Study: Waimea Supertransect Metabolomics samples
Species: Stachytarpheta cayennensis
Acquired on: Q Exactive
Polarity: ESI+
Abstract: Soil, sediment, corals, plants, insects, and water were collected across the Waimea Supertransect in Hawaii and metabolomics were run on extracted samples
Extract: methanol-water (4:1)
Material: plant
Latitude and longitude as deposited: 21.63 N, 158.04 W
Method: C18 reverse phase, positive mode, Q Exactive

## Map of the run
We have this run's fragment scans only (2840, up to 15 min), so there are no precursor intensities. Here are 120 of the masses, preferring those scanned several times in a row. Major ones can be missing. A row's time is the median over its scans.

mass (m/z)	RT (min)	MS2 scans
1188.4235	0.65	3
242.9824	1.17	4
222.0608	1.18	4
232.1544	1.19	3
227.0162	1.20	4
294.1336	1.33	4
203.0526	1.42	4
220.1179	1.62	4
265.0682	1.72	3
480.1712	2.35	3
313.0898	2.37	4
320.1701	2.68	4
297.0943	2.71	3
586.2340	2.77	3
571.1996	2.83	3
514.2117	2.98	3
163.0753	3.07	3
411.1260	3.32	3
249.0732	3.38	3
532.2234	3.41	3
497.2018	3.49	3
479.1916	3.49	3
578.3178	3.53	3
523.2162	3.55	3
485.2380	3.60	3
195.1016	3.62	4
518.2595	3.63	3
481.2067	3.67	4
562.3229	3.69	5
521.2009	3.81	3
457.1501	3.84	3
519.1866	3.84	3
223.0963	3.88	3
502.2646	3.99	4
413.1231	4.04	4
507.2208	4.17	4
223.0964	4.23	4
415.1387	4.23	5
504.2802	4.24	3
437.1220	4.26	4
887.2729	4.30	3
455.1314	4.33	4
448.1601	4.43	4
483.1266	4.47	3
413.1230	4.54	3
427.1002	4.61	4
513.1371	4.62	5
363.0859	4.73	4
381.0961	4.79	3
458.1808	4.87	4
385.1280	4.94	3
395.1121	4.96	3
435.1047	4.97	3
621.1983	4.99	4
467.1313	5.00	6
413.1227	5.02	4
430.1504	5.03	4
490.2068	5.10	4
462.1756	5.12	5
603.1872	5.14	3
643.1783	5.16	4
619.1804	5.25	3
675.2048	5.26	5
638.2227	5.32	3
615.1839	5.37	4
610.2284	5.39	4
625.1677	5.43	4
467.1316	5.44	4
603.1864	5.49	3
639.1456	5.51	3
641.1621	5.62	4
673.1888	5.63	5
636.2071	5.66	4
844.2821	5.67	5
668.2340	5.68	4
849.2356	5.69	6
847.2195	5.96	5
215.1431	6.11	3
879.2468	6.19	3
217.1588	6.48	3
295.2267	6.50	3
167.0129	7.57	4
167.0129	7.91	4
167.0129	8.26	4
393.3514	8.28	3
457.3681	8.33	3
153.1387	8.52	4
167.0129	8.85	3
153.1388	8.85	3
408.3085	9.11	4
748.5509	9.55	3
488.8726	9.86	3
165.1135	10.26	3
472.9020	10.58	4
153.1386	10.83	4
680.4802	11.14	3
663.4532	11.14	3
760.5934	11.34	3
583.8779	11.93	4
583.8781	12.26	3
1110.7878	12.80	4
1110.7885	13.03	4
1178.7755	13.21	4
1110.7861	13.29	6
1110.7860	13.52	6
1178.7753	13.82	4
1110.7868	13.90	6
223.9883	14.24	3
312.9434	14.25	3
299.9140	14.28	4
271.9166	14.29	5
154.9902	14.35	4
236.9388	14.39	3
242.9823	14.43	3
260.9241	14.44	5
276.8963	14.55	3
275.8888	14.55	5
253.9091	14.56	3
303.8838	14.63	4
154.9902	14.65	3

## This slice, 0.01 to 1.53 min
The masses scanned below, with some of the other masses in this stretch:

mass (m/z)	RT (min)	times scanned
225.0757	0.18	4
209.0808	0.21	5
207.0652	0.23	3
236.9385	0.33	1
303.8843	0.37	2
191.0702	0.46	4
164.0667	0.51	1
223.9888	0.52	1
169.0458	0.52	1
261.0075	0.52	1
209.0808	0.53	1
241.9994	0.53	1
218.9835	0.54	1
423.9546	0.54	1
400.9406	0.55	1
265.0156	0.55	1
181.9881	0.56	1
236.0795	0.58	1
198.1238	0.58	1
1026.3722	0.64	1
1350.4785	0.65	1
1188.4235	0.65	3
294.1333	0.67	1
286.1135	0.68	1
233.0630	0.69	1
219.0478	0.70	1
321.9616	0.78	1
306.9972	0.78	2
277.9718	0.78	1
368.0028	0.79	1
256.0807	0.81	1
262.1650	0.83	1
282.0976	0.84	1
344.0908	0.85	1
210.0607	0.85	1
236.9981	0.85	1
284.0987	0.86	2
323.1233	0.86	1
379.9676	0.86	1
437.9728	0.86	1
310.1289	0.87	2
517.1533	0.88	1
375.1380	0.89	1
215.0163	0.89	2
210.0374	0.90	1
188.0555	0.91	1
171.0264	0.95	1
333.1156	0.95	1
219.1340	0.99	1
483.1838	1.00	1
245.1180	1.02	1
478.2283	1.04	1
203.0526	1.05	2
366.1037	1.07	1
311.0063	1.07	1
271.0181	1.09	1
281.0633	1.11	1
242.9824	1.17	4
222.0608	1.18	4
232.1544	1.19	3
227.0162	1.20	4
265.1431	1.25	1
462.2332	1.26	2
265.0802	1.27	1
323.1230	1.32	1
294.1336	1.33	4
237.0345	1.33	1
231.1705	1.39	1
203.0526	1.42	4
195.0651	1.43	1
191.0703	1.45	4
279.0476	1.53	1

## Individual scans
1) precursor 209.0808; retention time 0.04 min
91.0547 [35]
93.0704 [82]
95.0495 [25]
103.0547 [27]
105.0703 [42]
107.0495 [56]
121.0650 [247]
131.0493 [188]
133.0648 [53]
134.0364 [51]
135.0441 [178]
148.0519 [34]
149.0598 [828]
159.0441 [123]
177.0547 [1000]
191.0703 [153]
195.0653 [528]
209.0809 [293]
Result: Composition C11H13O4+; not identified further. Estimated probability 1.00.
Annotated peaks: 93.0704 C7H9+; 105.0703 C8H9+; 107.0495 C7H7O+; 121.0650 C8H9O+ loss of C3H4O3; 131.0493 C9H7O+ loss of C2H6O3; 133.0648 C9H9O+ loss of C2H4O3; 135.0441 C8H7O2+ loss of C3H6O2; 149.0598 C9H9O2+ loss of C2H4O2; 159.0441 C10H7O2+; 177.0547 C10H9O3+ loss of CH4O; 191.0703 C11H11O3+ loss of H2O; 195.0653 C10H11O4+ loss of CH2; 209.0809 C11H13O4+ (precursor)

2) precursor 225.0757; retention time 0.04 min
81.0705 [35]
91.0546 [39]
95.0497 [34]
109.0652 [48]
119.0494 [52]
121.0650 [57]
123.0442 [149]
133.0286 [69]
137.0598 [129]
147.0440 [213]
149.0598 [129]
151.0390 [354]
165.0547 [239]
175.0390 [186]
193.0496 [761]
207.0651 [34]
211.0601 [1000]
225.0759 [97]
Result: Composition C11H13O5+; not identified further. Estimated probability 1.00.
Annotated peaks: 109.0652 C7H9O+; 119.0494 C8H7O+; 121.0650 C8H9O+; 123.0442 C7H7O2+; 133.0286 C8H5O2+ loss of C3H8O3; 137.0598 C8H9O2+ loss of C3H4O3; 147.0440 C9H7O2+ loss of C2H6O3; 149.0598 C9H9O2+ loss of C2H4O3; 151.0390 C8H7O3+ loss of C3H6O2; 165.0547 C9H9O3+ loss of C2H4O2; 175.0390 C10H7O3+; 193.0496 C10H9O4+ loss of CH4O; 211.0601 C10H11O5+ loss of CH2; 225.0759 C11H13O5+ (precursor)

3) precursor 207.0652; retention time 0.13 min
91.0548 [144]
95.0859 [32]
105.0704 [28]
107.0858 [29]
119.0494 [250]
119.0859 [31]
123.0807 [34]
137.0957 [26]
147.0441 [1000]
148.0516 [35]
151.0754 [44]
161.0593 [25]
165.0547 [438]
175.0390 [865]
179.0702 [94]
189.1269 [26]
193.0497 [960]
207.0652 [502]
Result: Composition C11H11O4+; not identified further. Estimated probability 1.00.
Annotated peaks: 91.0548 C7H7+; 119.0494 C8H7O+ loss of C3H4O3; 147.0441 C9H7O2+ loss of C2H4O2; 151.0754 C9H11O2+ loss of C2O2; 165.0547 C9H9O3+ loss of C2H2O; 175.0390 C10H7O3+ loss of CH4O; 179.0702 C10H11O3+ loss of CO; 193.0497 C10H9O4+ loss of CH2; 207.0652 C11H11O4+ (precursor)

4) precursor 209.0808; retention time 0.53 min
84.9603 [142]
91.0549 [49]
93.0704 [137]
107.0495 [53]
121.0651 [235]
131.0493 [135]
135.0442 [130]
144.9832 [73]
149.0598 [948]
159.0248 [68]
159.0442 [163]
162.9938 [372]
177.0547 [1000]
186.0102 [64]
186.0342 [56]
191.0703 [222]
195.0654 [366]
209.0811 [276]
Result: Composition C11H13O4+; not identified further. Estimated probability 1.00.
Annotated peaks: 91.0549 C7H7+; 93.0704 C7H9+; 107.0495 C7H7O+; 121.0651 C8H9O+ loss of C3H4O3; 131.0493 C9H7O+ loss of C2H6O3; 135.0442 C8H7O2+ loss of C3H6O2; 149.0598 C9H9O2+ loss of C2H4O2; 159.0442 C10H7O2+; 177.0547 C10H9O3+ loss of CH4O; 191.0703 C11H11O3+ loss of H2O; 195.0654 C10H11O4+ loss of CH2; 209.0811 C11H13O4+ (precursor)

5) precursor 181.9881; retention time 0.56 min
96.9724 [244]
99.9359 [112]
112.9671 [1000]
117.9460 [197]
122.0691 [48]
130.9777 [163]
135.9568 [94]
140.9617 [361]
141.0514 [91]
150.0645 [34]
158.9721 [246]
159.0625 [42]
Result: Likely inorganic or metal-containing ion. Estimated probability 0.80.

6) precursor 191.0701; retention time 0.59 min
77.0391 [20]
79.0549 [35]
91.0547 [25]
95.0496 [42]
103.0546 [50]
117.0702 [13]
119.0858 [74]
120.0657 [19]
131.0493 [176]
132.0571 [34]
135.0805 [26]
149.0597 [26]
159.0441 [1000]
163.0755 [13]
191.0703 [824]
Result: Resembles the [M+H-H2O]+ spectrum of Sinapyl alcohol (COc1cc(C=CCO)cc(OC)c1O, m/z 193.0859); the precursor differs by -H2. Ion formula C11H11O3+. The formula is firmer than the structure.
Annotated peaks: 77.0391 C6H5+; 79.0549 C6H7+; 91.0547 C7H7+; 95.0496 C6H7O+ loss of C5H4O2; 103.0546 C8H7+ loss of C3H4O3; 117.0702 C9H9+ loss of C2H2O3; 119.0858 C9H11+ loss of C2O3; 131.0493 C9H7O+ loss of C2H4O2; 135.0805 C9H11O+ loss of C2O2; 149.0597 C9H9O2+ loss of C2H2O; 159.0441 C10H7O2+ loss of CH4O; 163.0755 C10H11O2+ loss of CO; 191.0703 C11H11O3+ (precursor)

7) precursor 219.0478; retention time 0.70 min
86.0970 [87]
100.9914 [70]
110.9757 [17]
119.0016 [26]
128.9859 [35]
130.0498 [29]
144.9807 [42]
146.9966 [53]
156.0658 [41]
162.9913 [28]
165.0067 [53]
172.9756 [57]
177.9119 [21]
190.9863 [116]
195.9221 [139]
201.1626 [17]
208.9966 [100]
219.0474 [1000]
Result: No formula scored well. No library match.

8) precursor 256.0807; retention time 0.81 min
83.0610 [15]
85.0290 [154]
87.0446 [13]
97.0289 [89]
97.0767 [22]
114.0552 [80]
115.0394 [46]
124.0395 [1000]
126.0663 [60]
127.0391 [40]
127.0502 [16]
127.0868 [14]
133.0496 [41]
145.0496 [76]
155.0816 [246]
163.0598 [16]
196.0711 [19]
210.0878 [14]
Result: Tentatively ribosylnicotinic acid, O=C([O-])c1ccc[n+](C2OC(CO)C(O)C2O)c1 (C11H13NO6, [M+H]+). Estimated probability 0.69.
Candidates for C11H13NO6 [M+H]+, with the chance of each: ribosylnicotinic acid, O=C([O-])c1ccc[n+](C2OC(CO)C(O)C2O)c1 0.69; O=C([O-])c1ccc[n+](C2OCC(O)C(O)C2O)c1 0.06; something else 0.25
Annotated peaks: 85.0290 C4H5O2+; 97.0289 C5H5O2+; 114.0552 C5H8NO2+; 115.0394 C5H7O3+; 124.0395 C6H6NO2+; 133.0496 C5H9O4+; 145.0496 C6H9O4+

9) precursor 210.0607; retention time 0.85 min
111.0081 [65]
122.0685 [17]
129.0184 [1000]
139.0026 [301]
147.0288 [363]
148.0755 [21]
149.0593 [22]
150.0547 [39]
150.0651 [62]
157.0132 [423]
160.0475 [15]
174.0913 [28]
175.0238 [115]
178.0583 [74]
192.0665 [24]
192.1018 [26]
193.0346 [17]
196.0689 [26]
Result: Citric acid, C6H8O7, [M+NH4]+, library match (level 2). SMILES O=C(O)CC(O)(CC(=O)O)C(=O)O. Compound class: Organic acids and derivatives > Carboxylic acids and derivatives.
Annotated peaks: 111.0081 C5H3O3+; 129.0184 C5H5O4+; 147.0288 C5H7O5+ loss of CH5NO2; 157.0132 C6H5O5+ loss of 2 H2O + NH3; 175.0238 C6H7O6+ loss of H2O + NH3; 193.0346 C6H9O7+ loss of NH3

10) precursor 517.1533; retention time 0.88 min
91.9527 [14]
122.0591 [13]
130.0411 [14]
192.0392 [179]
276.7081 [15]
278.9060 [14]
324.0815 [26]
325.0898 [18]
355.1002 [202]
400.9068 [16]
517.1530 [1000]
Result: Tentatively COc1cc(OC2OC(CO)C(O)C(O)C2O)cc(OC)c1OC1OC(CO)C(O)C(O)C1O or a related isomer (C20H30O14, [M+Na]+). Estimated probability 0.65. Likely class: Organooxygen compounds.
Annotated peaks: 192.0392 C8H9NaO4+•; 324.0815 C13H17NaO8+•; 325.0898 C13H18NaO8+; 355.1002 C14H20NaO9+; 517.1530 C20H30NaO14+ (precursor)

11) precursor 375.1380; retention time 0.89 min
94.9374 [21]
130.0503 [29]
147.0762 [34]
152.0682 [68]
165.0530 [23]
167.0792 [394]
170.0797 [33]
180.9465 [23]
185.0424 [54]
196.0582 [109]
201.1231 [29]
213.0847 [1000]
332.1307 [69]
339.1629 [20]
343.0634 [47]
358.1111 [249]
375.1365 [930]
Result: C13H24N2NaO9+; most likely C13H24N2O9 as [M+Na]+. No structure assigned. Estimated probability 0.98.
Candidates for C13H24N2O9 [M+Na]+, with the chance of each: NC(=O)NCCCCC(OC1OC(CO)C(O)C(O)C1O)C(=O)O (in silico) 0.14; something else 0.86
Annotated peaks: 152.0682 C6H11NNaO2+; 167.0792 C6H12N2NaO2+; 185.0424 C6H10NaO5+; 196.0582 C7H11NNaO4+; 213.0847 C7H14N2NaO4+; 358.1111 C13H21NNaO9+ loss of NH3; 375.1365 C13H24N2NaO9+ (precursor)

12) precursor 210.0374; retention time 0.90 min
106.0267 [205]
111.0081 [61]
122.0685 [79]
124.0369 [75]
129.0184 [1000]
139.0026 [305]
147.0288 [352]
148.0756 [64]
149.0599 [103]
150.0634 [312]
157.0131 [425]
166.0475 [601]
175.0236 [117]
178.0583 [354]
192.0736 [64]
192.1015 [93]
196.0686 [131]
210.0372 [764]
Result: Composition C7H9NNaO5+; not identified further. Estimated probability 0.97. Likely class: Carboxylic acids and derivatives. Another ion of the same compound would help confirm this.
Annotated peaks: 106.0267 C4H5NNaO+; 111.0081 C5H3O3+ loss of C2H6NNaO2; 124.0369 C4H7NNaO2+ loss of C3H2O3; 129.0184 C5H5O4+ loss of C2H4NNaO; 147.0288 C5H7O5+ loss of C2H2NNa; 157.0131 C6H5O5+ loss of CH4NNa; 166.0475 C6H9NNaO3+ loss of CO2; 210.0372 C7H9NNaO5+ (precursor)

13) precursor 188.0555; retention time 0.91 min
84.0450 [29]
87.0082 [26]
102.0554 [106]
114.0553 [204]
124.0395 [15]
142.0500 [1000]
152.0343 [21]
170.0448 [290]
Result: Composition C7H10NO5+; not identified further. Estimated probability 0.99. Likely class: Carboxylic acids and derivatives.
Candidates for C7H9NO5 [M+H]+, with the chance of each: Macpca, O=C(O)CC(=O)NC1(C(=O)O)CC1 0.22; something else 0.78
Annotated peaks: 102.0554 C4H8NO2+ loss of C3H2O3; 114.0553 C5H8NO2+ loss of C2H2O3; 142.0500 C6H8NO3+ loss of CH2O2; 170.0448 C7H8NO4+ loss of H2O

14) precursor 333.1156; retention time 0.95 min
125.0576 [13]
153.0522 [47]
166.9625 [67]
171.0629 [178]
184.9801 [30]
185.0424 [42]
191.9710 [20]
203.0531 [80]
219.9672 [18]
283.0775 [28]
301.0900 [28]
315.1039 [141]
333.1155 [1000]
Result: C12H22NaO9+; most likely C12H22O9 as [M+Na]+. No structure assigned. Estimated probability 0.80.
Candidates for C12H22O9 [M+Na]+, with the chance of each: CC1OC(OC2C(O)C(O)OC(CO)C2O)C(O)CC1O 0.10; OCC1CCC(O)C(OC2OC(CO)C(O)C(O)C2O)O1 0.07; something else 0.83
Annotated peaks: 125.0576 C5H10NaO2+; 153.0522 C6H10NaO3+; 171.0629 C6H12NaO4+; 185.0424 C6H10NaO5+; 203.0531 C6H12NaO6+; 301.0900 C11H18NaO8+ loss of CH4O; 333.1155 C12H22NaO9+ (precursor)

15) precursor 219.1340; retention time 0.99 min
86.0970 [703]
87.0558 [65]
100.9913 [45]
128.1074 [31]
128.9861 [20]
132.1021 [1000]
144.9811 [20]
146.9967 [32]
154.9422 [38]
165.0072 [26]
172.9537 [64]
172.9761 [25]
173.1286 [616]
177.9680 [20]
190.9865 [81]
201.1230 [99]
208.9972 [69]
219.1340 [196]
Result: Formula C9H18N2O4, ion [M+H]+. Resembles Serylleucine (CC(C)CC(NC(=O)C(N)CO)C(=O)O) but not peak for peak; possibly an isomer.
Annotated peaks: 86.0970 C5H12N+; 87.0558 C3H7N2O+; 132.1021 C6H14NO2+ loss of C3H5NO2; 173.1286 C8H17N2O2+ loss of CH2O2; 201.1230 C9H17N2O3+ loss of H2O; 219.1340 C9H19N2O4+ (precursor)

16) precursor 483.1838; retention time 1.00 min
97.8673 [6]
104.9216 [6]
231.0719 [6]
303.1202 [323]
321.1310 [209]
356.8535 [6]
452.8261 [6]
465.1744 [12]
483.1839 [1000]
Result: C21H32NaO11+; most likely C21H32O11 as [M+Na]+. No structure assigned. Estimated probability 0.97.
Annotated peaks: 303.1202 C15H20NaO5+; 321.1310 C15H22NaO6+; 483.1839 C21H32NaO11+ (precursor)

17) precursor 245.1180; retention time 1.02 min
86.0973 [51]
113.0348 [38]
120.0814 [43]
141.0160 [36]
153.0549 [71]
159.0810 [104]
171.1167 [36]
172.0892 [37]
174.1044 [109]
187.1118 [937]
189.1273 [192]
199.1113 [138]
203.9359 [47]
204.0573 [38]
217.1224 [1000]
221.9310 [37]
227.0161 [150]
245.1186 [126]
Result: Best ion formula, uncertain: C15H17O3+. Estimated probability 0.80.
Annotated peaks: 153.0549 C8H9O3+ loss of C7H8; 159.0810 C11H11O+ loss of C4H6O2; 174.1044 C12H14O+•; 187.1118 C13H15O+ loss of C2H2O2; 189.1273 C13H17O+ loss of C2O2; 199.1113 C14H15O+ loss of CH2O2; 217.1224 C14H17O2+ loss of CO; 245.1186 C15H17O3+ (precursor)

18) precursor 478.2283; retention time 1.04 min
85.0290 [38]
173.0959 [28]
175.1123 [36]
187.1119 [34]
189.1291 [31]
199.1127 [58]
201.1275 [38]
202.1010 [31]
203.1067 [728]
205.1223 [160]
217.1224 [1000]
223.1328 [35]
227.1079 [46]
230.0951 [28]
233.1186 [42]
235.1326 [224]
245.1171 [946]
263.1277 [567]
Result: Comes out with scan 16, and together they fit one molecule, C21H32O11, as [M+Na]+ there and [M+NH4]+ here. That would make the ion C21H36NO11+.
Annotated peaks: 199.1127 C14H15O+; 203.1067 C13H15O2+; 205.1223 C13H17O2+; 217.1224 C14H17O2+; 227.1079 C15H15O2+; 233.1186 C14H17O3+; 235.1326 C14H19O3+; 245.1171 C15H17O3+

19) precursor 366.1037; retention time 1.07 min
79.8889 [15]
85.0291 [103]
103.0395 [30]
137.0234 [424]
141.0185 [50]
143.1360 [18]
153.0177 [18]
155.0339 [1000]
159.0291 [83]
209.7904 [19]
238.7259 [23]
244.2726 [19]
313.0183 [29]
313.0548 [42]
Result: Tentative formulas, best first: C13H20NO11+, score 0.52; C14H24NO6S2+, score 0.31. Assuming C13H20NO11+: assigned product ions: 159.0291 C6H7O5+, 155.0339 C7H7O4+, 141.0185 C6H5O4+, 137.0234 C7H5O3+, 85.0291 C4H5O2+. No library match.

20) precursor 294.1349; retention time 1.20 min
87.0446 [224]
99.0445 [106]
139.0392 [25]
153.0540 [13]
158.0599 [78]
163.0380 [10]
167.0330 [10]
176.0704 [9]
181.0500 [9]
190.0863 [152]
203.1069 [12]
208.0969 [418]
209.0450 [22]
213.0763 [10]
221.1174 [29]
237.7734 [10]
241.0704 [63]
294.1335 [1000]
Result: Composition C15H20NO5+; not identified further. Estimated probability 0.98.
Annotated peaks: 87.0446 C4H7O2+; 99.0445 C5H7O2+; 139.0392 C7H7O3+; 158.0599 C10H8NO+; 190.0863 C11H12NO2+; 208.0969 C11H14NO3+ loss of C4H6O2; 209.0450 C10H9O5+ loss of C5H11N; 221.1174 C13H17O3+ loss of C2H3NO2; 294.1335 C15H20NO5+ (precursor)

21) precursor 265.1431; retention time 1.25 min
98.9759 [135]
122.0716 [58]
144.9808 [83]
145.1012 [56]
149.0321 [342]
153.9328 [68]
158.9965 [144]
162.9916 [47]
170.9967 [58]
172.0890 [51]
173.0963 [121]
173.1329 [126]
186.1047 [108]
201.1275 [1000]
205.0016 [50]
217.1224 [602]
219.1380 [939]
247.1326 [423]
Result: Composition C15H21O4+; not identified further. Estimated probability 1.00.
Annotated peaks: 145.1012 C11H13+; 173.0963 C12H13O+ loss of C3H8O3; 173.1329 C13H17+ loss of C2H4O4; 186.1047 C13H14O+•; 201.1275 C14H17O+ loss of CH2O2 + H2O; 217.1224 C14H17O2+ loss of CH4O2; 219.1380 C14H19O2+ loss of CH2O2; 247.1326 C15H19O3+ loss of H2O

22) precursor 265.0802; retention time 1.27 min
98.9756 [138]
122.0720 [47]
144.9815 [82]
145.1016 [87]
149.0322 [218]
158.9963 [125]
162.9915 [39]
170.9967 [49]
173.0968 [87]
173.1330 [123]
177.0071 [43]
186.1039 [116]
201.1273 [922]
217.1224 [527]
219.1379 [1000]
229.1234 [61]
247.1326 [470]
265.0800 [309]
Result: Best ion formula, uncertain: C10H14N2NaO5+. This scan alone may not settle the call. Some main peaks are unassigned, so the spectrum may be mixed.

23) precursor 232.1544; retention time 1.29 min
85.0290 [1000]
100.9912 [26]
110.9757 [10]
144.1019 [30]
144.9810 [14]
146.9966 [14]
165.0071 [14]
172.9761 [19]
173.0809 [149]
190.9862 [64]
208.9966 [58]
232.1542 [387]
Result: acylcarnitine; CAR 4:0; C11H21NO4; [M+H]+.
Annotated peaks: 85.0290 C4H5O2+; 173.0809 C8H13O4+ loss of C3H9N; 232.1542 C11H22NO4+ (precursor)

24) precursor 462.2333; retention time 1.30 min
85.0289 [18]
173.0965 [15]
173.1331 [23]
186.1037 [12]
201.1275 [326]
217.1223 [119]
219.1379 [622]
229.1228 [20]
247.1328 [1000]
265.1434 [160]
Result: C21H36NO10+; most likely C21H32O10 as [M+NH4]+. No structure assigned. Estimated probability 0.99.
Annotated peaks: 201.1275 C14H17O+; 217.1223 C14H17O2+; 219.1379 C14H19O2+; 247.1328 C15H19O3+; 265.1434 C15H21O4+

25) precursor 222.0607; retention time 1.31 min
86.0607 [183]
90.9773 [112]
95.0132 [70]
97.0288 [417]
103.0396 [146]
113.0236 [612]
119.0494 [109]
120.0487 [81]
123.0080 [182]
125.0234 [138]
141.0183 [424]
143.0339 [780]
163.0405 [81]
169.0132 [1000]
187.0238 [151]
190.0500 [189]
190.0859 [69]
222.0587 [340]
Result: C7H12NO7+; most likely C7H8O7 as [M+NH4]+. No structure assigned. Estimated probability 0.95.
Annotated peaks: 95.0132 C5H3O2+; 97.0288 C5H5O2+; 103.0396 C4H7O3+; 113.0236 C5H5O3+; 125.0234 C6H5O3+; 141.0183 C6H5O4+; 143.0339 C6H7O4+ loss of CH5NO3; 169.0132 C7H5O5+ loss of 2 H2O + NH3; 187.0238 C7H7O6+ loss of H2O + NH3; 222.0587 C7H12NO7+ (precursor)

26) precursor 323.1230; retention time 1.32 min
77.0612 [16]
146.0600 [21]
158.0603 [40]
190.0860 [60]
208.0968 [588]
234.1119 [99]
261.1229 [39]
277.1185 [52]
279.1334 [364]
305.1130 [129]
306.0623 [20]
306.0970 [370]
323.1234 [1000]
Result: C15H19N2O6+; most likely C15H18N2O6 as [M+H]+. No structure assigned. Estimated probability 0.72.
Annotated peaks: 158.0603 C10H8NO+; 190.0860 C11H12NO2+; 208.0968 C11H14NO3+; 261.1229 C14H17N2O3+ loss of CH2O3; 277.1185 C14H17N2O4+ loss of CH2O2; 305.1130 C15H17N2O5+ loss of H2O; 306.0970 C15H16NO6+ loss of NH3; 323.1234 C15H19N2O6+ (precursor)

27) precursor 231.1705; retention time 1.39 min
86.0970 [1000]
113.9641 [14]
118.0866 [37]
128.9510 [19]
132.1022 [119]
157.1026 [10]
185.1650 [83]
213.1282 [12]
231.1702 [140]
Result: Tentatively H-Ile-Val-OH, CCC(C)C(N)C(=O)NC(C(=O)O)C(C)C or a related isomer (C11H22N2O3, [M+H]+). Estimated probability 0.51. Likely class: Carboxylic acids and derivatives.
Annotated peaks: 86.0970 C5H12N+; 132.1022 C6H14NO2+ loss of C5H9NO; 185.1650 C10H21N2O+ loss of CH2O2; 231.1702 C11H23N2O3+ (precursor)

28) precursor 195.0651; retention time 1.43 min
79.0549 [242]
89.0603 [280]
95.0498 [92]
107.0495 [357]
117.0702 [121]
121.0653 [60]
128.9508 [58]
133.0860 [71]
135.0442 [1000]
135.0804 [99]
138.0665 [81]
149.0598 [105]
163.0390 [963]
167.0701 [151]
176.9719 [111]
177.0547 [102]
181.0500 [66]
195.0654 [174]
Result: Composition C10H11O4+; not identified further. Estimated probability 1.00.
Annotated peaks: 79.0549 C6H7+; 95.0498 C6H7O+; 107.0495 C7H7O+ loss of C3H4O3; 117.0702 C9H9+ loss of CH2O4; 121.0653 C8H9O+ loss of C2H2O3; 135.0442 C8H7O2+ loss of C2H4O2; 149.0598 C9H9O2+ loss of CH2O2; 163.0390 C9H7O3+ loss of CH4O; 167.0701 C9H11O3+ loss of CO; 177.0547 C10H9O3+ loss of H2O; 181.0500 C9H9O4+ loss of CH2; 195.0654 C10H11O4+ (precursor)

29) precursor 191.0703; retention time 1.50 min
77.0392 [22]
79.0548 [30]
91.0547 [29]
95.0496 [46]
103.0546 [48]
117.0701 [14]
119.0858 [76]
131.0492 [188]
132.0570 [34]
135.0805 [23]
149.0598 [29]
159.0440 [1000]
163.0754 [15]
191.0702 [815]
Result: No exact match. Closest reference: Sinapyl alcohol, COc1cc(C=CCO)cc(OC)c1O ([M+H-H2O]+ 193.0859), shifted by -2.0157 (-H2). Ion formula C11H11O3+. The scaffold is a hypothesis.
Annotated peaks: 77.0392 C6H5+; 79.0548 C6H7+; 91.0547 C7H7+; 95.0496 C6H7O+ loss of C5H4O2; 103.0546 C8H7+ loss of C3H4O3; 117.0701 C9H9+ loss of C2H2O3; 119.0858 C9H11+ loss of C2O3; 131.0492 C9H7O+ loss of C2H4O2; 135.0805 C9H11O+ loss of C2O2; 149.0598 C9H9O2+ loss of C2H2O; 159.0440 C10H7O2+ loss of CH4O; 163.0754 C10H11O2+ loss of CO; 191.0702 C11H11O3+ (precursor)

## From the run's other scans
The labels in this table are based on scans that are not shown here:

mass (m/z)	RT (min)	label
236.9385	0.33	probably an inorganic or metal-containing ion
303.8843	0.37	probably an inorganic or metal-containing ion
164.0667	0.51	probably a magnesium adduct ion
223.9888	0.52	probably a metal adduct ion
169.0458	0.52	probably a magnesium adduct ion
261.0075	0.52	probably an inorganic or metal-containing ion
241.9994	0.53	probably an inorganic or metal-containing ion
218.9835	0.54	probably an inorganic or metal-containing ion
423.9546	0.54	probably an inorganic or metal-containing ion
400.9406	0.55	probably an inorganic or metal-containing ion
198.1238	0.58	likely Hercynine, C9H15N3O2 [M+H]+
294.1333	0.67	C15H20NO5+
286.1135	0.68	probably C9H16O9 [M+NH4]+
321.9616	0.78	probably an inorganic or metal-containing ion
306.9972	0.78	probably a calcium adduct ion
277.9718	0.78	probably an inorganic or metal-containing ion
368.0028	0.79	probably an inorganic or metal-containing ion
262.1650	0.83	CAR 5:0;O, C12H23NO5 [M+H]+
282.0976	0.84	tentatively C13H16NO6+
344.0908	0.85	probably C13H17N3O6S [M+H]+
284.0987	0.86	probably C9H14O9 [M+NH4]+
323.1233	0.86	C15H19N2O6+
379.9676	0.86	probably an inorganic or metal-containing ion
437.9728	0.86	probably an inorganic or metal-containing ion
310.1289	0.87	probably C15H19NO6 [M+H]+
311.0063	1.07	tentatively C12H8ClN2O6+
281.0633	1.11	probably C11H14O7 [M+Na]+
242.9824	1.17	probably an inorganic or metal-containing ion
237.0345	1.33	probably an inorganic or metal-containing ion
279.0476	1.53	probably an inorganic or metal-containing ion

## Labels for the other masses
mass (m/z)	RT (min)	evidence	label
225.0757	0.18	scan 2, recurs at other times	C11H13O5+ (perhaps background, or a peak's tail)
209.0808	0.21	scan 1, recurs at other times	C11H13O4+ (perhaps background, or a peak's tail)
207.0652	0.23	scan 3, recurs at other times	C11H11O4+ (perhaps background, or a peak's tail)
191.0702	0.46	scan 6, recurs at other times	C11H11O3+ (perhaps background, or a peak's tail)
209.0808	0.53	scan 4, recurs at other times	C11H13O4+ (perhaps background, or a peak's tail)
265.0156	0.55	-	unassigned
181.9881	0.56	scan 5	probably an inorganic or metal-containing ion
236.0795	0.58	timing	probably [M+K]+ of the molecule that gives 198.1238 (likely Hercynine)
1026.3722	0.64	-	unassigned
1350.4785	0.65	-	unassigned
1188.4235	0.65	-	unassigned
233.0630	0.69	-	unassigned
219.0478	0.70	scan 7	unassigned
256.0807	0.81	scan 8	tentatively ribosylnicotinic acid, C11H13NO6 [M+H]+
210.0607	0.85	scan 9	putatively Citric acid, C6H8O7 [M+NH4]+
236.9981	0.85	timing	probably [M+2Na-H]+ of the molecule that gives 210.0607 (putatively Citric acid)
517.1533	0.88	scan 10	tentatively COc1cc(OC2OC(CO)C(O)C(O)C2O)cc(OC)c1OC1OC(CO)C(O)C(O)C1O or an isomer, C20H30O14 [M+Na]+
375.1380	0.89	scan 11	probably C13H24N2O9 [M+Na]+
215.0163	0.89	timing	probably [M+Na]+ of the molecule that gives 210.0607 (putatively Citric acid)
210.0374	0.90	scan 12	probably C7H9NNaO5+
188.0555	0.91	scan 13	C7H10NO5+
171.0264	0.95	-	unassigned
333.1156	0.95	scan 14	probably C12H22O9 [M+Na]+
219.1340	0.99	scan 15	tentatively Serylleucine or an isomer, C9H18N2O4 [M+H]+
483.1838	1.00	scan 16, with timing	probably [M+Na]+ of the molecule that gives 478.2283 (C21H32O11)
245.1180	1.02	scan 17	tentatively C15H17O3+
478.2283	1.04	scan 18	probably C21H32O11 [M+NH4]+
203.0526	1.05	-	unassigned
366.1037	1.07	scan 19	unassigned
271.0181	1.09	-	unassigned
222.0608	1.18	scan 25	probably C7H8O7 [M+NH4]+
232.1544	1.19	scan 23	CAR 4:0, C11H21NO4 [M+H]+
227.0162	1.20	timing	probably [M+Na]+ of the molecule that gives 222.0608 (C7H8O7)
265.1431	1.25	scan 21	C15H21O4+
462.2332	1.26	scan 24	probably C21H32O10 [M+NH4]+
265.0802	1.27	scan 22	tentatively C10H14N2NaO5+ (the spectrum may be mixed)
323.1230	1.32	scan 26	probably C15H18N2O6 [M+H]+
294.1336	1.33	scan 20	C15H20NO5+
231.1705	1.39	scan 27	tentatively H-Ile-Val-OH or an isomer, C11H22N2O3 [M+H]+
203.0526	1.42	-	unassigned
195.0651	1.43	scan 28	C10H11O4+
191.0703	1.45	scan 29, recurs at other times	C11H11O3+ (perhaps background, or a peak's tail)

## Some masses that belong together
- At 0.58 min, 2 masses probably come from one molecule, likely Hercynine (C9H15N3O2): 198.1238 [M+H]+ and 236.0795 [M+K]+.
- At 0.85 min, 3 masses probably come from one molecule, putatively Citric acid (C6H8O7): 210.0607 [M+NH4]+, 215.0163 [M+Na]+ and 236.9981 [M+2Na-H]+.
- At 1.04 min, 2 masses probably come from one molecule, C21H32O11: 478.2283 [M+NH4]+ and 483.1838 [M+Na]+.
- At 1.18 min, 2 masses probably come from one molecule, C7H8O7: 222.0608 [M+NH4]+ and 227.0162 [M+Na]+.